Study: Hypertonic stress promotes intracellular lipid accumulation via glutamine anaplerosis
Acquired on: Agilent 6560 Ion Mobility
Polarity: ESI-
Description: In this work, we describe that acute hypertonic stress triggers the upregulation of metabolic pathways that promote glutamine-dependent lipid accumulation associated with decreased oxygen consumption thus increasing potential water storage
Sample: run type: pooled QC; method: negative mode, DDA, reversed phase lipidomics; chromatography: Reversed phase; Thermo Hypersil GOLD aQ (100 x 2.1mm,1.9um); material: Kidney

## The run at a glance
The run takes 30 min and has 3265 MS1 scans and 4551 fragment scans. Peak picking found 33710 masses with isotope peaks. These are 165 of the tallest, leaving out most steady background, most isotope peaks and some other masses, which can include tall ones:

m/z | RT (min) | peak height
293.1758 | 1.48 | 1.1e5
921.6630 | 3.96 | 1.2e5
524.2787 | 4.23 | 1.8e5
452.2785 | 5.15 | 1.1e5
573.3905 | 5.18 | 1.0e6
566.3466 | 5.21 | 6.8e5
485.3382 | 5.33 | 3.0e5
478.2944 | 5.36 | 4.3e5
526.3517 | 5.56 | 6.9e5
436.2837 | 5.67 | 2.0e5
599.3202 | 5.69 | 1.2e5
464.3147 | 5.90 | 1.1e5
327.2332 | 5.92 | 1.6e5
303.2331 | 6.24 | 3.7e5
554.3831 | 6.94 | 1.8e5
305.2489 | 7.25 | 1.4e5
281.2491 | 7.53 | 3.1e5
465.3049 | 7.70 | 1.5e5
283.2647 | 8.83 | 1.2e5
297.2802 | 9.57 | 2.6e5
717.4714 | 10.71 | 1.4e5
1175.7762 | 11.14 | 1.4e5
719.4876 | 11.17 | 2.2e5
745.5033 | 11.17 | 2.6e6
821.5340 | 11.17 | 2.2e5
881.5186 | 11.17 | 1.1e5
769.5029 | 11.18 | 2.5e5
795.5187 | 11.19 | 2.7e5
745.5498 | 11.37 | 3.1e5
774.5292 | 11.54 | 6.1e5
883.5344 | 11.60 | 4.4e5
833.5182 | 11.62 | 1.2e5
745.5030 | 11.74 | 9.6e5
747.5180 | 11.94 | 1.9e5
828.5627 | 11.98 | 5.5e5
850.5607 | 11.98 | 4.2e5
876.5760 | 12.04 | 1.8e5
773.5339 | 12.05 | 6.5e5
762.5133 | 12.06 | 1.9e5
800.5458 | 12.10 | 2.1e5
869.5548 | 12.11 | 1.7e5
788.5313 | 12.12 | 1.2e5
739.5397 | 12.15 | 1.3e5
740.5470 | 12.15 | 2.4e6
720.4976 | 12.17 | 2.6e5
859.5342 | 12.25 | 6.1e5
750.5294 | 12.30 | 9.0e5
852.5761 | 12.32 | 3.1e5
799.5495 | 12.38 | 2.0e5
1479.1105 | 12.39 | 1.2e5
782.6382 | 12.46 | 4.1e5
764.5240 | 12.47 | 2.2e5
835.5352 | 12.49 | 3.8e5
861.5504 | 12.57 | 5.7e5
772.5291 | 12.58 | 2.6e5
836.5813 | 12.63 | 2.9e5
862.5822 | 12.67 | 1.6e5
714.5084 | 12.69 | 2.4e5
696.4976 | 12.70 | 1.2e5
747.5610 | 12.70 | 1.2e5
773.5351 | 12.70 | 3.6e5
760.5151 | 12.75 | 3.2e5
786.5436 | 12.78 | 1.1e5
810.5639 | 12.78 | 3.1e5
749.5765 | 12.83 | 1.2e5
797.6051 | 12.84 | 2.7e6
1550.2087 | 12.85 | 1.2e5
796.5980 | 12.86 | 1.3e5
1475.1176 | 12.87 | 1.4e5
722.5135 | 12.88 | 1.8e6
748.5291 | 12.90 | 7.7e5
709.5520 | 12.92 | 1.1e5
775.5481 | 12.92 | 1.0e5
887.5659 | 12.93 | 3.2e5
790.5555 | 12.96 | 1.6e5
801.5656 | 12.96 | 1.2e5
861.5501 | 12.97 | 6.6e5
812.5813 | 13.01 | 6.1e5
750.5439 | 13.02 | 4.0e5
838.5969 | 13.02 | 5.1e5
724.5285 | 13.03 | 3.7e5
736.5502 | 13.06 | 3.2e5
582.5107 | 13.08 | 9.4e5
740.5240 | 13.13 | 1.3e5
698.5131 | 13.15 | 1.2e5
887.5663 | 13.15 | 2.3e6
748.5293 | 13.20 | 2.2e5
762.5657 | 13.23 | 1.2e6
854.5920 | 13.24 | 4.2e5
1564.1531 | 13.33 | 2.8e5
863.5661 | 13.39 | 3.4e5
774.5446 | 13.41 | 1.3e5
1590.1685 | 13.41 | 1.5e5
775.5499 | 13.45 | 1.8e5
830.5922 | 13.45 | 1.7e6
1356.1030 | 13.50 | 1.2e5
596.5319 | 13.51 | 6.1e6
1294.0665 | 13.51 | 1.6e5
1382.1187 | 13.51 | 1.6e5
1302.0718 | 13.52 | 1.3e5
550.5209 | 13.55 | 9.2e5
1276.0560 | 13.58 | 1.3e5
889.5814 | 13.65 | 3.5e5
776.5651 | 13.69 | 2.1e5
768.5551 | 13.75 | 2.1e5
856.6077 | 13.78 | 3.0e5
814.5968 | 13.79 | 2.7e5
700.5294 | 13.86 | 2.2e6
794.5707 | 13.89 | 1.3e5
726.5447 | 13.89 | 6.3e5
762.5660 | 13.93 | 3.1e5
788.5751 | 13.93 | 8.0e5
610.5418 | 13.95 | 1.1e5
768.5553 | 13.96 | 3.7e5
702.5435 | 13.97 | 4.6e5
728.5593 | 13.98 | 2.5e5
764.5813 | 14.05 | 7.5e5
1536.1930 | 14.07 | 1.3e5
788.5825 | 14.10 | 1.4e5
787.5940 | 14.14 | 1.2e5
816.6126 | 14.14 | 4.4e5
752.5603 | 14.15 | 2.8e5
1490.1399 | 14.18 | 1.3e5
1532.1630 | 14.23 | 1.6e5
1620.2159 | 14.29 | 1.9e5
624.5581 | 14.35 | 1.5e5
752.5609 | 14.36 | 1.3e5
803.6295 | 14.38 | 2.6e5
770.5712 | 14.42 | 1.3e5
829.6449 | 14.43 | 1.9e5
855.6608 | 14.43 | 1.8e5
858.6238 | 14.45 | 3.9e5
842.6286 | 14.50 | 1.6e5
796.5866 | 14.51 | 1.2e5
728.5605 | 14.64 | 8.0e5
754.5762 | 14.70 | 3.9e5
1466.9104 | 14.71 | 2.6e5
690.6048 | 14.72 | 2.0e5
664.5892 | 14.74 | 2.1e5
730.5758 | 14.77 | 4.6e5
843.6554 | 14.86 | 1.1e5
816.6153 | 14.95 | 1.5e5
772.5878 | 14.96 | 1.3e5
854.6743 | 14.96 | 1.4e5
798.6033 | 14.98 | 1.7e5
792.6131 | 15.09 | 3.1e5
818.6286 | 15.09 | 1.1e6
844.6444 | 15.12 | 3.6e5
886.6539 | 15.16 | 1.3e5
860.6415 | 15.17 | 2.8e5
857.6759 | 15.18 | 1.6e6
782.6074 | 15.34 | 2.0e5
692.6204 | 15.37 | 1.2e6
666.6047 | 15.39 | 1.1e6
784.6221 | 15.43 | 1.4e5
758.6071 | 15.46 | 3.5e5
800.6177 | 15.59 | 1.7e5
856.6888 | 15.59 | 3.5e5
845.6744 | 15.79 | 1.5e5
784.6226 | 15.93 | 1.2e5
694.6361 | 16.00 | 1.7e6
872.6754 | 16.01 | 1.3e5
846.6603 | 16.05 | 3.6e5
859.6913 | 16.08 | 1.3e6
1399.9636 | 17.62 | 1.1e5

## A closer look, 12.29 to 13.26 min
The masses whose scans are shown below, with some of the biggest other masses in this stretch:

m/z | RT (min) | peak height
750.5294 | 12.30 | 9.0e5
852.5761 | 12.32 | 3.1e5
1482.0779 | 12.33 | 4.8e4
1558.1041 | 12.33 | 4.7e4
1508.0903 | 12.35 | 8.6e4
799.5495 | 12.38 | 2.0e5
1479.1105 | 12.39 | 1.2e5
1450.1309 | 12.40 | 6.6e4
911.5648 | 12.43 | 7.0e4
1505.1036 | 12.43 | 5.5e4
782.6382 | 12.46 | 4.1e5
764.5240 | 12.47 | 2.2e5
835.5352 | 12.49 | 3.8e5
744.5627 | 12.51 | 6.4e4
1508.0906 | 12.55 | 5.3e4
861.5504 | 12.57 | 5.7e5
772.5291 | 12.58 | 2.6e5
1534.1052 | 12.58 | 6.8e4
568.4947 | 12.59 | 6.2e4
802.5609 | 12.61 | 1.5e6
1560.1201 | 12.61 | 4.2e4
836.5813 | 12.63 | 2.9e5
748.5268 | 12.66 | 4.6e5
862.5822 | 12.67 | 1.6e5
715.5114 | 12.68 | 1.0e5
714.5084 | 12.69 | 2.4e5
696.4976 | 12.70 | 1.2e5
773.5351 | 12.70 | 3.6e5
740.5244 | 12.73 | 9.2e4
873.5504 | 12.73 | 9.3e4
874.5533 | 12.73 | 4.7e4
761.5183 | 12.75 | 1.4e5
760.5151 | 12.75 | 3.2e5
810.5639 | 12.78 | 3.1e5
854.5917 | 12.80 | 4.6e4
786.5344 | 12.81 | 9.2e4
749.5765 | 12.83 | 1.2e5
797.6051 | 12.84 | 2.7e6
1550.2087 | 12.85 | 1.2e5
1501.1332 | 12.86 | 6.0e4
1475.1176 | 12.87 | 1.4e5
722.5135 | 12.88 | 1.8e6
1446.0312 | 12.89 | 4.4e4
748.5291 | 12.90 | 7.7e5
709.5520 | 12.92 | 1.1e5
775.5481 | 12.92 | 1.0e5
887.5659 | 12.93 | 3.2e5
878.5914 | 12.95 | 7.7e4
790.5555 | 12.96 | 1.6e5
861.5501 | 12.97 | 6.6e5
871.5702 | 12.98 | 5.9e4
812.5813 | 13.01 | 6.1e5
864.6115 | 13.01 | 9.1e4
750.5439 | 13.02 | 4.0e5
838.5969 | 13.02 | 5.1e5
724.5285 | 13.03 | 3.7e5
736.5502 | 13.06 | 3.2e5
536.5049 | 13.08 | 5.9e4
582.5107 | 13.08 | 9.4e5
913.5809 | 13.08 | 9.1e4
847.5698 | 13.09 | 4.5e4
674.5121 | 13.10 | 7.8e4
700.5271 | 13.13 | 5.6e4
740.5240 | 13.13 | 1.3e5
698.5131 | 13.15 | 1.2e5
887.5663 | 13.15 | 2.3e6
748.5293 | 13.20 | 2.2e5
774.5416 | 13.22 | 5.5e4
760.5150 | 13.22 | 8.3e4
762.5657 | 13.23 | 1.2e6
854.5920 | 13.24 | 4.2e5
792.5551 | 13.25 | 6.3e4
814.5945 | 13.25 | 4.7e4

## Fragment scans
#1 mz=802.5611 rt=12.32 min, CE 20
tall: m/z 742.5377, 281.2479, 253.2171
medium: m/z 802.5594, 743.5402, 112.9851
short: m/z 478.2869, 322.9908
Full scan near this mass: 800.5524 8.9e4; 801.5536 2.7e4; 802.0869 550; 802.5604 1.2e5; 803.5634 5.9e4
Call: phosphatidylcholine; PC 16:1_18:1; C42H80NO8P; [M+HCOO]-.
Annotated peaks: 253.2171 C16H29O2-; 281.2479 C18H33O2-; 742.5377 C41H77NO8P-; 802.5594 C43H81NO10P- precursor

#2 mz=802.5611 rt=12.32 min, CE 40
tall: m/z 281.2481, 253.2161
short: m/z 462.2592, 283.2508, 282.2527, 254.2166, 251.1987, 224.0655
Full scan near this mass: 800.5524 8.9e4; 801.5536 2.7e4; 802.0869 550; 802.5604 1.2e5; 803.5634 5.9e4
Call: C43H81NO10P-; most likely C42H80NO8P as [M+HCOO]-. No structure assigned. Likely class: Glycerophospholipids.
Annotated peaks: 253.2161 C16H29O2-; 281.2481 C18H33O2-

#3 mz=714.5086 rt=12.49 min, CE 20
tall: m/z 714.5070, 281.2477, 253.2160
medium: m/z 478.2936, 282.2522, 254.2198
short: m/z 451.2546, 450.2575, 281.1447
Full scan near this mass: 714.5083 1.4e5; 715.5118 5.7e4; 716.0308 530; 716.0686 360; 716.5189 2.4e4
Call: C39H73NO8P-; most likely C39H74NO8P as [M-H]-. No structure assigned. Likely class: Glycerophospholipids.
Annotated peaks: 253.2160 C16H29O2-; 281.2477 C18H33O2-; 478.2936 C23H45NO7P-; 714.5070 C39H73NO8P- precursor

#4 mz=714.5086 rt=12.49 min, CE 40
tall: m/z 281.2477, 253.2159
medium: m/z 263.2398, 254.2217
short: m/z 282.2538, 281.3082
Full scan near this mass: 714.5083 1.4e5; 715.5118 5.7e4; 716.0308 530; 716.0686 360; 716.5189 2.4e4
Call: C39H73NO8P-; most likely C39H74NO8P as [M-H]-. No structure assigned. Likely class: Glycerophospholipids.
Annotated peaks: 253.2159 C16H29O2-; 281.2477 C18H33O2-

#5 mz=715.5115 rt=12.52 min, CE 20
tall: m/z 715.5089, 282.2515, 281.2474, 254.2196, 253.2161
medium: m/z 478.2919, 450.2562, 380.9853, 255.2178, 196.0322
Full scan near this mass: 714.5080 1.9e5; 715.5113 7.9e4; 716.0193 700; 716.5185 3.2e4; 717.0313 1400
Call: The ion is C39H73NO8P-. Likely class: Glycerophospholipids. What was isolated is the M+1 isotope of that ion.

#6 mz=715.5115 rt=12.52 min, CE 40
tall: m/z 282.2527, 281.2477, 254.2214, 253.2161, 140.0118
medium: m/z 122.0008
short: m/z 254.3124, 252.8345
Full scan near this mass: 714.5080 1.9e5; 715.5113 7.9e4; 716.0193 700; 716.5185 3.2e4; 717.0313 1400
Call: The ion is C39H73NO8P-. Likely class: Glycerophospholipids. What was isolated is the M+1 isotope of that ion.

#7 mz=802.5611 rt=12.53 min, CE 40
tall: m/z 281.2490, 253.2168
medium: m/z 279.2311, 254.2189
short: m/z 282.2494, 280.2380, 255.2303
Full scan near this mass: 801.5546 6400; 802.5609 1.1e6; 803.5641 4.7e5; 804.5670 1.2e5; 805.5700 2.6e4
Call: The ion is C43H81NO10P-.

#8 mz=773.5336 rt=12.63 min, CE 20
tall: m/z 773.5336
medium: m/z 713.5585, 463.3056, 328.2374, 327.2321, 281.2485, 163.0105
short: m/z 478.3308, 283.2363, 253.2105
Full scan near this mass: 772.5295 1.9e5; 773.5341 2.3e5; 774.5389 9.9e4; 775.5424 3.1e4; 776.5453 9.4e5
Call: C42H78O10P-; most likely C42H79O10P as [M-H]-. No structure assigned. Likely class: Glycerophospholipids.
Annotated peaks: 281.2485 C18H33O2-; 327.2321 C22H31O2-; 463.3056 C27H43O6-; 773.5336 C42H78O10P- precursor

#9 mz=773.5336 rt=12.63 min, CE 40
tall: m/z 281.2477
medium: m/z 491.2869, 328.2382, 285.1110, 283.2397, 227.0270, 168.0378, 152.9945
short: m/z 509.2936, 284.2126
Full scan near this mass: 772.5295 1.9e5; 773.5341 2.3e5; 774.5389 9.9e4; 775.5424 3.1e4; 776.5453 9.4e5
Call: The fragments point to phosphatidylglycerol (or its isomer BMP): PG 18:1_18:1, C42H79O10P, [M-H]-.
Annotated peaks: 152.9945 C3H6O5P-; 281.2477 C18H33O2-; 285.1110 C10H22O7P-

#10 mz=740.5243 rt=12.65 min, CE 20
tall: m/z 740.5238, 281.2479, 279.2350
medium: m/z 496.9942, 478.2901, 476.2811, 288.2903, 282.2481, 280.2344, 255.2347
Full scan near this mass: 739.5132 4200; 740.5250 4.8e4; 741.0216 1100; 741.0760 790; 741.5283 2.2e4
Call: Best ion formula, uncertain: C41H75NO8P-. Another ion of the same compound would help confirm this.
Annotated peaks: 281.2479 C18H33O2-; 288.2903 C17H38NO2-; 740.5238 C41H75NO8P- precursor

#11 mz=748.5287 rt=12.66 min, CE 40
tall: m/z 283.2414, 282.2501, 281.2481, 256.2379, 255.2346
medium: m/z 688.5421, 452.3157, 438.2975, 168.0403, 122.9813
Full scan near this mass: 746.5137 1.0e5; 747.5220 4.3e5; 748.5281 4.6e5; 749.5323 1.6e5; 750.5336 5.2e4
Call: The ion is C43H75NO7P-. A better scan would help confirm this.

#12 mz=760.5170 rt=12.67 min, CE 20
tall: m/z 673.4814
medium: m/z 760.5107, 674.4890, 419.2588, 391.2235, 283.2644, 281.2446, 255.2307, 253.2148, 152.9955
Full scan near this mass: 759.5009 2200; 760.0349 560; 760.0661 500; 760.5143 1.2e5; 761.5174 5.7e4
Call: Comes out with scan 3, and together they fit one molecule, C39H74NO8P, as [M-H]- there and [M+HCOO]- here. The ion is then C40H75NO10P-.

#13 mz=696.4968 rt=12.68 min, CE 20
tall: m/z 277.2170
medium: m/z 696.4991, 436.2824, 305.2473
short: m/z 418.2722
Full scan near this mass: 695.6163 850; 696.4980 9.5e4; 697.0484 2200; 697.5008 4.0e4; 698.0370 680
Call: C39H71NO7P-; most likely C39H72NO7P as [M-H]-. No structure assigned. Likely class: Glycerophospholipids.
Annotated peaks: 277.2170 C18H29O2-; 305.2473 C20H33O2-; 436.2824 C21H43NO6P-; 696.4991 C39H71NO7P- precursor

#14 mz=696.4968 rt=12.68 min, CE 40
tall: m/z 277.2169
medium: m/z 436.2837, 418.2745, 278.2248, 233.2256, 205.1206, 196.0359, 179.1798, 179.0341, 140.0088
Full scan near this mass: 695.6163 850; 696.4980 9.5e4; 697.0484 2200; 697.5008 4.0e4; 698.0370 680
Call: C39H71NO7P-; most likely C39H72NO7P as [M-H]-. No structure assigned. Likely class: Glycerophospholipids.
Annotated peaks: 179.0341 C9H7O4-; 179.1798 C13H23-; 277.2169 C18H29O2-

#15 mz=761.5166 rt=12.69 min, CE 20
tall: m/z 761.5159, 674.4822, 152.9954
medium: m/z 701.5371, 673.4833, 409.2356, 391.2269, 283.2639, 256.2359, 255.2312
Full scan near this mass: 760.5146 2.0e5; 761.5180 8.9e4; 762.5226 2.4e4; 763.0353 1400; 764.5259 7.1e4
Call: The ion is C40H75NO10P-. What was isolated is the M+1 isotope of that ion.

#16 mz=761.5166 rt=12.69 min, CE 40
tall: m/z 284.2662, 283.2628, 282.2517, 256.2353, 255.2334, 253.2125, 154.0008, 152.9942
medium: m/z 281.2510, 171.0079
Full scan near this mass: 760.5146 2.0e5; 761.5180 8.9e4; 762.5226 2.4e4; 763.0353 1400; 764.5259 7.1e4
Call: The ion is C40H75NO10P-. What was isolated is the M+1 isotope of that ion.

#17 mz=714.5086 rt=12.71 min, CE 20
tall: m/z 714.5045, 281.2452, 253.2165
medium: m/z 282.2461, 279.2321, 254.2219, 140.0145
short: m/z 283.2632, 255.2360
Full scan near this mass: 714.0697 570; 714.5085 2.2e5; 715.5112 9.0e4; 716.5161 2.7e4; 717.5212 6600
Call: C39H73NO8P-; most likely C39H74NO8P as [M-H]-. No structure assigned. Likely class: Glycerophospholipids.
Annotated peaks: 253.2165 C16H29O2-; 279.2321 C18H31O2-; 714.5045 C39H73NO8P- precursor

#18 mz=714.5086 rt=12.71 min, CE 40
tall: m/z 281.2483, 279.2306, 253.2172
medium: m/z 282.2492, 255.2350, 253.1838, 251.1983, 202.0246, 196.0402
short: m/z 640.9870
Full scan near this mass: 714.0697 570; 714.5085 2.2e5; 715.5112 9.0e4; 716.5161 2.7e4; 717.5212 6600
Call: C39H73NO8P-; most likely C39H74NO8P as [M-H]-. No structure assigned. Likely class: Glycerophospholipids.
Annotated peaks: 253.2172 C16H29O2-; 281.2483 C18H33O2-

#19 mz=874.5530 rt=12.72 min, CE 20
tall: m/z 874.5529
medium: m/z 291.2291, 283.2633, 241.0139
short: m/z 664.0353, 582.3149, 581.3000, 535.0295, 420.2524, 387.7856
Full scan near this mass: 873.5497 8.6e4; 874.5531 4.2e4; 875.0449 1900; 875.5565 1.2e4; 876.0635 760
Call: The ion is C46H82O13P-. What was isolated is the M+1 isotope of that ion.

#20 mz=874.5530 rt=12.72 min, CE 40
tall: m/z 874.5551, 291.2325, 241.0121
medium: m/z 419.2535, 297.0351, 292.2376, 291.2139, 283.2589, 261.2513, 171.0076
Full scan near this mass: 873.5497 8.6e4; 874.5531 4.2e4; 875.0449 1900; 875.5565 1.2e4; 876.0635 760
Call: Probably PI 37:3, C46H83O13P, as [M-H]-. What was isolated is the M+1 isotope of that ion.

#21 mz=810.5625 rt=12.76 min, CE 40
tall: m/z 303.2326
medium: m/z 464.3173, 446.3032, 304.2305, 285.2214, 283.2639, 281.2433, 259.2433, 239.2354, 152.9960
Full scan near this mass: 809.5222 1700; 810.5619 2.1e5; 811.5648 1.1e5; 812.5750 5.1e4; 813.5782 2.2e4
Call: C45H81NO9P-; most likely C44H80NO7P as [M+HCOO]-. No structure assigned. Likely class: Glycerophospholipids. A better scan would help confirm this.
Annotated peaks: 152.9960 C3H6O5P-; 259.2433 C19H31-; 283.2639 C18H35O2-; 285.2214 C20H29O-; 303.2326 C20H31O2-; 446.3032 C23H45NO5P-

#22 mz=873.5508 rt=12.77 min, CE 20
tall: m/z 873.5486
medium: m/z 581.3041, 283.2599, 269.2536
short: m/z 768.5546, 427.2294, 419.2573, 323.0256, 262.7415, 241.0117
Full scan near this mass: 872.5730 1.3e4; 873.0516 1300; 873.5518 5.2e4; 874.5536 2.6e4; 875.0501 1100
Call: The ion is C46H82O13P-.

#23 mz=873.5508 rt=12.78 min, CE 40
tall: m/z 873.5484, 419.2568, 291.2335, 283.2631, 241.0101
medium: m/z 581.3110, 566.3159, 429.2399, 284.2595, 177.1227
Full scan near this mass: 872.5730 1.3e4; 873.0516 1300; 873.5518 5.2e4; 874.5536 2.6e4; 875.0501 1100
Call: PI 18:0_19:3, C46H83O13P, [M-H]-; phosphatidylinositol by its class-specific fragments.
Annotated peaks: 283.2631 C18H35O2-; 429.2399 C22H38O6P-; 873.5484 C46H82O13P- precursor

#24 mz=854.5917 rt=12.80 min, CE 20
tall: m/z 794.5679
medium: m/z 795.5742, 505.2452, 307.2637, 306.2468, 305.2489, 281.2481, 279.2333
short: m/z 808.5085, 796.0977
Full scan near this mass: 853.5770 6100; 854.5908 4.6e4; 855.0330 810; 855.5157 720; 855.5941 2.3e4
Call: C47H85NO10P-; most likely C46H84NO8P as [M+HCOO]-. No structure assigned. Likely class: Glycerophospholipids.
Annotated peaks: 281.2481 C18H33O2-; 307.2637 C20H35O2-; 794.5679 C45H81NO8P-

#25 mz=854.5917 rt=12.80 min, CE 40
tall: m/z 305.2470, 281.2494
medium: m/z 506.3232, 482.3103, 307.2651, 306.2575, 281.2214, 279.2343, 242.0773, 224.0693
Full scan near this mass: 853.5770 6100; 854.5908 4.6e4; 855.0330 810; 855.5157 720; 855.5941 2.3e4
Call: [M+HCOO]- of PC 18:1_20:3, C46H84NO8P (rule-based lipid annotation). Double-bond positions are not determined.
Annotated peaks: 224.0693 C7H15NO5P-; 305.2470 C20H33O2-; 482.3103 C26H44NO7-; 506.3232 C25H49NO7P-

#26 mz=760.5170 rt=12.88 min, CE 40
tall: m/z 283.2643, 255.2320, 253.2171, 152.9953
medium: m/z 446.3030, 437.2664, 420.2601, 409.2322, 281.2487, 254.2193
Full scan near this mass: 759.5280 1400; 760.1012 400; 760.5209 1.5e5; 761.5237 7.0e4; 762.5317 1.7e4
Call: This mass peaks at the same time as that of scan 3, and together they fit one molecule, C39H74NO8P, as [M-H]- there and [M+HCOO]- here. The ion is then C40H75NO10P-.
Annotated peaks: 152.9953 C3H6O5P-; 253.2171 C16H29O2-; 255.2320 C16H31O2-; 281.2487 C18H33O2-; 283.2643 C18H35O2-; 437.2664 C21H42O7P-; 446.3030 C23H45NO5P-

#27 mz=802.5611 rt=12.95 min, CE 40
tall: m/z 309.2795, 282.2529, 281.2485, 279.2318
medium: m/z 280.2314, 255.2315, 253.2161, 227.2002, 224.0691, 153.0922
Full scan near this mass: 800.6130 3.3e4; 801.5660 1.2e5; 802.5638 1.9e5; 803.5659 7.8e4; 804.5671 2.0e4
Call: Lipid: PC 34:2 (C42H80NO8P, [M+HCOO]-).
Annotated peaks: 153.0922 C9H13O2-; 224.0691 C7H15NO5P-; 227.2002 C14H27O2-; 253.2161 C16H29O2-; 255.2315 C16H31O2-; 279.2318 C18H31O2-; 281.2485 C18H33O2-; 309.2795 C20H37O2-

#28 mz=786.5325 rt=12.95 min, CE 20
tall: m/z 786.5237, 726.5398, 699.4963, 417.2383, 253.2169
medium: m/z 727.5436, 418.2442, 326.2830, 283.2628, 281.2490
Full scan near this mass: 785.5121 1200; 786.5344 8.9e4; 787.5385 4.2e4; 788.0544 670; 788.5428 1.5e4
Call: The fragments point to phosphatidylserine: PS 18:1_18:1, C42H78NO10P, [M-H]-.
Annotated peaks: 253.2169 C16H29O2-; 283.2628 C18H35O2-; 417.2383 C21H38O6P-; 699.4963 C39H72O8P-; 786.5237 C42H77NO10P- precursor

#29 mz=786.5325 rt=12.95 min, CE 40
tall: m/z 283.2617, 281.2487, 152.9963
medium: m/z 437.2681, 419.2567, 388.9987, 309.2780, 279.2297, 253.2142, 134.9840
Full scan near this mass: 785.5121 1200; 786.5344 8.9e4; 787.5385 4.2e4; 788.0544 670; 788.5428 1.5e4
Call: The ion is C42H77NO10P-. Likely class: Glycerophospholipids.
Annotated peaks: 134.9840 C3H4O4P-; 152.9963 C3H6O5P-; 281.2487 C18H33O2-; 309.2780 C20H37O2-; 437.2681 C24H40NO4P-•

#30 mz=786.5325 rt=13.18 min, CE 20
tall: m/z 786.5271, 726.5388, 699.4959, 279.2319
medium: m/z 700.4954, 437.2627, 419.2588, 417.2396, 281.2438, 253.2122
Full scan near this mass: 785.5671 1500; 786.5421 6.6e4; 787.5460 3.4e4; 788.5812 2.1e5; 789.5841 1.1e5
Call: C42H77NO10P-; most likely C42H78NO10P as [M-H]-. No structure assigned. Likely class: Glycerophospholipids. A better scan would help confirm this.
Annotated peaks: 279.2319 C18H31O2-; 417.2396 C21H38O6P-; 419.2588 C28H35O3-; 699.4959 C39H72O8P-; 786.5271 C42H77NO10P- precursor

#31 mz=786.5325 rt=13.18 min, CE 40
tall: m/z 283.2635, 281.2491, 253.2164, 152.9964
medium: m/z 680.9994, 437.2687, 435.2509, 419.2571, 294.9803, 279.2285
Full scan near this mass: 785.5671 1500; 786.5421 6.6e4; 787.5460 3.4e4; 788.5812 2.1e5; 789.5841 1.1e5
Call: The ion is C42H77NO10P-.

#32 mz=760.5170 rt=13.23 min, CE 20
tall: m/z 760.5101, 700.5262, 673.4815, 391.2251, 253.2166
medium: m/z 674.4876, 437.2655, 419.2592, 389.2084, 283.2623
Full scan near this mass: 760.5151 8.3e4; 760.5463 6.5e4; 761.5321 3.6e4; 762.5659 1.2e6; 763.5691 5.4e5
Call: This mass peaks at the same time as that of scan 3, and together they fit one molecule, C39H74NO8P, as [M-H]- there and [M+HCOO]- here. From this scan alone: The fragments point to phosphatidylserine: PS 16:1_18:0, C40H76NO10P, [M-H]-.
Annotated peaks: 253.2166 C16H29O2-; 389.2084 C19H34O6P-; 391.2251 C19H36O6P-; 437.2655 C21H42O7P-; 760.5101 C40H75NO10P- precursor

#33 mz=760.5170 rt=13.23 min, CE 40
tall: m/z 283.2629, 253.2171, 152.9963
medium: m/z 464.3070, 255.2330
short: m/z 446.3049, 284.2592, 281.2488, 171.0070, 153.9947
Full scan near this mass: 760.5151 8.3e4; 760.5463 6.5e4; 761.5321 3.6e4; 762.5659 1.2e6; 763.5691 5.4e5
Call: This mass peaks at the same time as that of scan 3, and the two masses fit one molecule, C39H74NO8P, as [M-H]- there and [M+HCOO]- here. So this ion is probably C40H75NO10P-.
Annotated peaks: 152.9963 C3H6O5P-; 253.2171 C16H29O2-; 255.2330 C16H31O2-; 283.2629 C18H35O2-

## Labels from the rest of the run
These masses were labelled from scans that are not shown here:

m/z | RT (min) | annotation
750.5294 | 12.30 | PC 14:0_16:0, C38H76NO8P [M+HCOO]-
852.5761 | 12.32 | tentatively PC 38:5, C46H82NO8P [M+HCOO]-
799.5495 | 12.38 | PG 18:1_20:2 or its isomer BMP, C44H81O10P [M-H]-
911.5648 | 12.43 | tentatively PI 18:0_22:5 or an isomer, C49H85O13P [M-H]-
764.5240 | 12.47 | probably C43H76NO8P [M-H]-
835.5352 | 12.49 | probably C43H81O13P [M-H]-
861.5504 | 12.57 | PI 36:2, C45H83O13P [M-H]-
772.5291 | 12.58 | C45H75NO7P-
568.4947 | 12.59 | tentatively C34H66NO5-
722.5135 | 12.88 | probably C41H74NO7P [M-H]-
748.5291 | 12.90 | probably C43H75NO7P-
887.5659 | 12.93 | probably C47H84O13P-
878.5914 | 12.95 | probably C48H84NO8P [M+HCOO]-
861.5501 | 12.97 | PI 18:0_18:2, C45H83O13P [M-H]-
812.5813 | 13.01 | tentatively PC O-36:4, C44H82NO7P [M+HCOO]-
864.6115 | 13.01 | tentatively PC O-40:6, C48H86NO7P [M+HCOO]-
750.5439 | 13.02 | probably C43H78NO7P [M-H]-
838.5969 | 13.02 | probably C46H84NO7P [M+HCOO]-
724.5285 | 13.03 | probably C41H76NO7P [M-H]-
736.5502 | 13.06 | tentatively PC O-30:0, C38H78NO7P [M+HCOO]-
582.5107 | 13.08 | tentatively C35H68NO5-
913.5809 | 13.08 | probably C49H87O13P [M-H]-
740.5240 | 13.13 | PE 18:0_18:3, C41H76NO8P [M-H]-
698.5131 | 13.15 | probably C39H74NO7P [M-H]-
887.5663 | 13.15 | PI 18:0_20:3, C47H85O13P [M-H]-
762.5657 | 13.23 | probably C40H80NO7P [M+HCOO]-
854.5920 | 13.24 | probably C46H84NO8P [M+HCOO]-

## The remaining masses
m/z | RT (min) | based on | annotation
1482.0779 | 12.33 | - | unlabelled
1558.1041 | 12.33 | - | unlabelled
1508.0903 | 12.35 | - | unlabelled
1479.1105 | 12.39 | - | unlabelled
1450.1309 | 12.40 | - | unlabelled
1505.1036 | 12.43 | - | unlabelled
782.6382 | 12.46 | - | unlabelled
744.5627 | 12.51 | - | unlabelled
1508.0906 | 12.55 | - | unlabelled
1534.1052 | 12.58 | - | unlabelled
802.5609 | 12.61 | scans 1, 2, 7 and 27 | PC 16:1_18:1, C42H80NO8P [M+HCOO]-
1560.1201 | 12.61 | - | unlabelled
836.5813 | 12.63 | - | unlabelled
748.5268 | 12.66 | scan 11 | probably C43H75NO7P-
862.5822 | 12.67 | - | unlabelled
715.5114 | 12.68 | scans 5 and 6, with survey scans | probably an isotope peak of 714.5084
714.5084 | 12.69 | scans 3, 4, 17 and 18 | probably C39H74NO8P [M-H]-
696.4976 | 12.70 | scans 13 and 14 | probably C39H72NO7P [M-H]-
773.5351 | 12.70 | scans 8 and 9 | PG 18:1_18:1 or its isomer BMP, C42H79O10P [M-H]-
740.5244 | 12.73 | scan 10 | tentatively C41H75NO8P-
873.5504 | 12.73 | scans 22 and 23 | PI 18:0_19:3, C46H83O13P [M-H]-
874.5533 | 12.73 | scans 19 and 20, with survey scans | probably an isotope peak of 873.5504
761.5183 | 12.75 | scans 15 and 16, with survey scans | probably an isotope peak of 760.5151
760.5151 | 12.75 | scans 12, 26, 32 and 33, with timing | PS 16:1_18:0, C40H76NO10P [M-H]-, though it may just be [M+HCOO]- of the molecule that gives 714.5084 (C39H74NO8P)
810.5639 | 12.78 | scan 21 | probably C44H80NO7P [M+HCOO]-
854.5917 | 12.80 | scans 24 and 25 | PC 18:1_20:3, C46H84NO8P [M+HCOO]-
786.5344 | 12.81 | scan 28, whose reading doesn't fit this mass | unlabelled
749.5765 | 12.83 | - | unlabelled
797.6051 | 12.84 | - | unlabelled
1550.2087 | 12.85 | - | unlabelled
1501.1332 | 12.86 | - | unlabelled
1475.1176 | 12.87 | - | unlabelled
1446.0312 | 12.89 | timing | probably [2M-H]- of the molecule that gives 722.5135 (C41H74NO7P)
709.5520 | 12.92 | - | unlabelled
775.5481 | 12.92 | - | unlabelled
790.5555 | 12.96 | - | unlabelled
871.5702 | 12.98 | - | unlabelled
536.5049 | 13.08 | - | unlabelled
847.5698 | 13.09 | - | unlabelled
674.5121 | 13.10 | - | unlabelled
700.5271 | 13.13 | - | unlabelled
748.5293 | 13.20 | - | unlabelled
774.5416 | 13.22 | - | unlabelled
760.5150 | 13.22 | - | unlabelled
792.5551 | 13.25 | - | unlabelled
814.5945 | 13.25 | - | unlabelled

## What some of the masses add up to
- At 12.88 min, 2 masses probably come from one molecule, C41H74NO7P: 722.5135 [M-H]- and 1446.0312 [2M-H]-.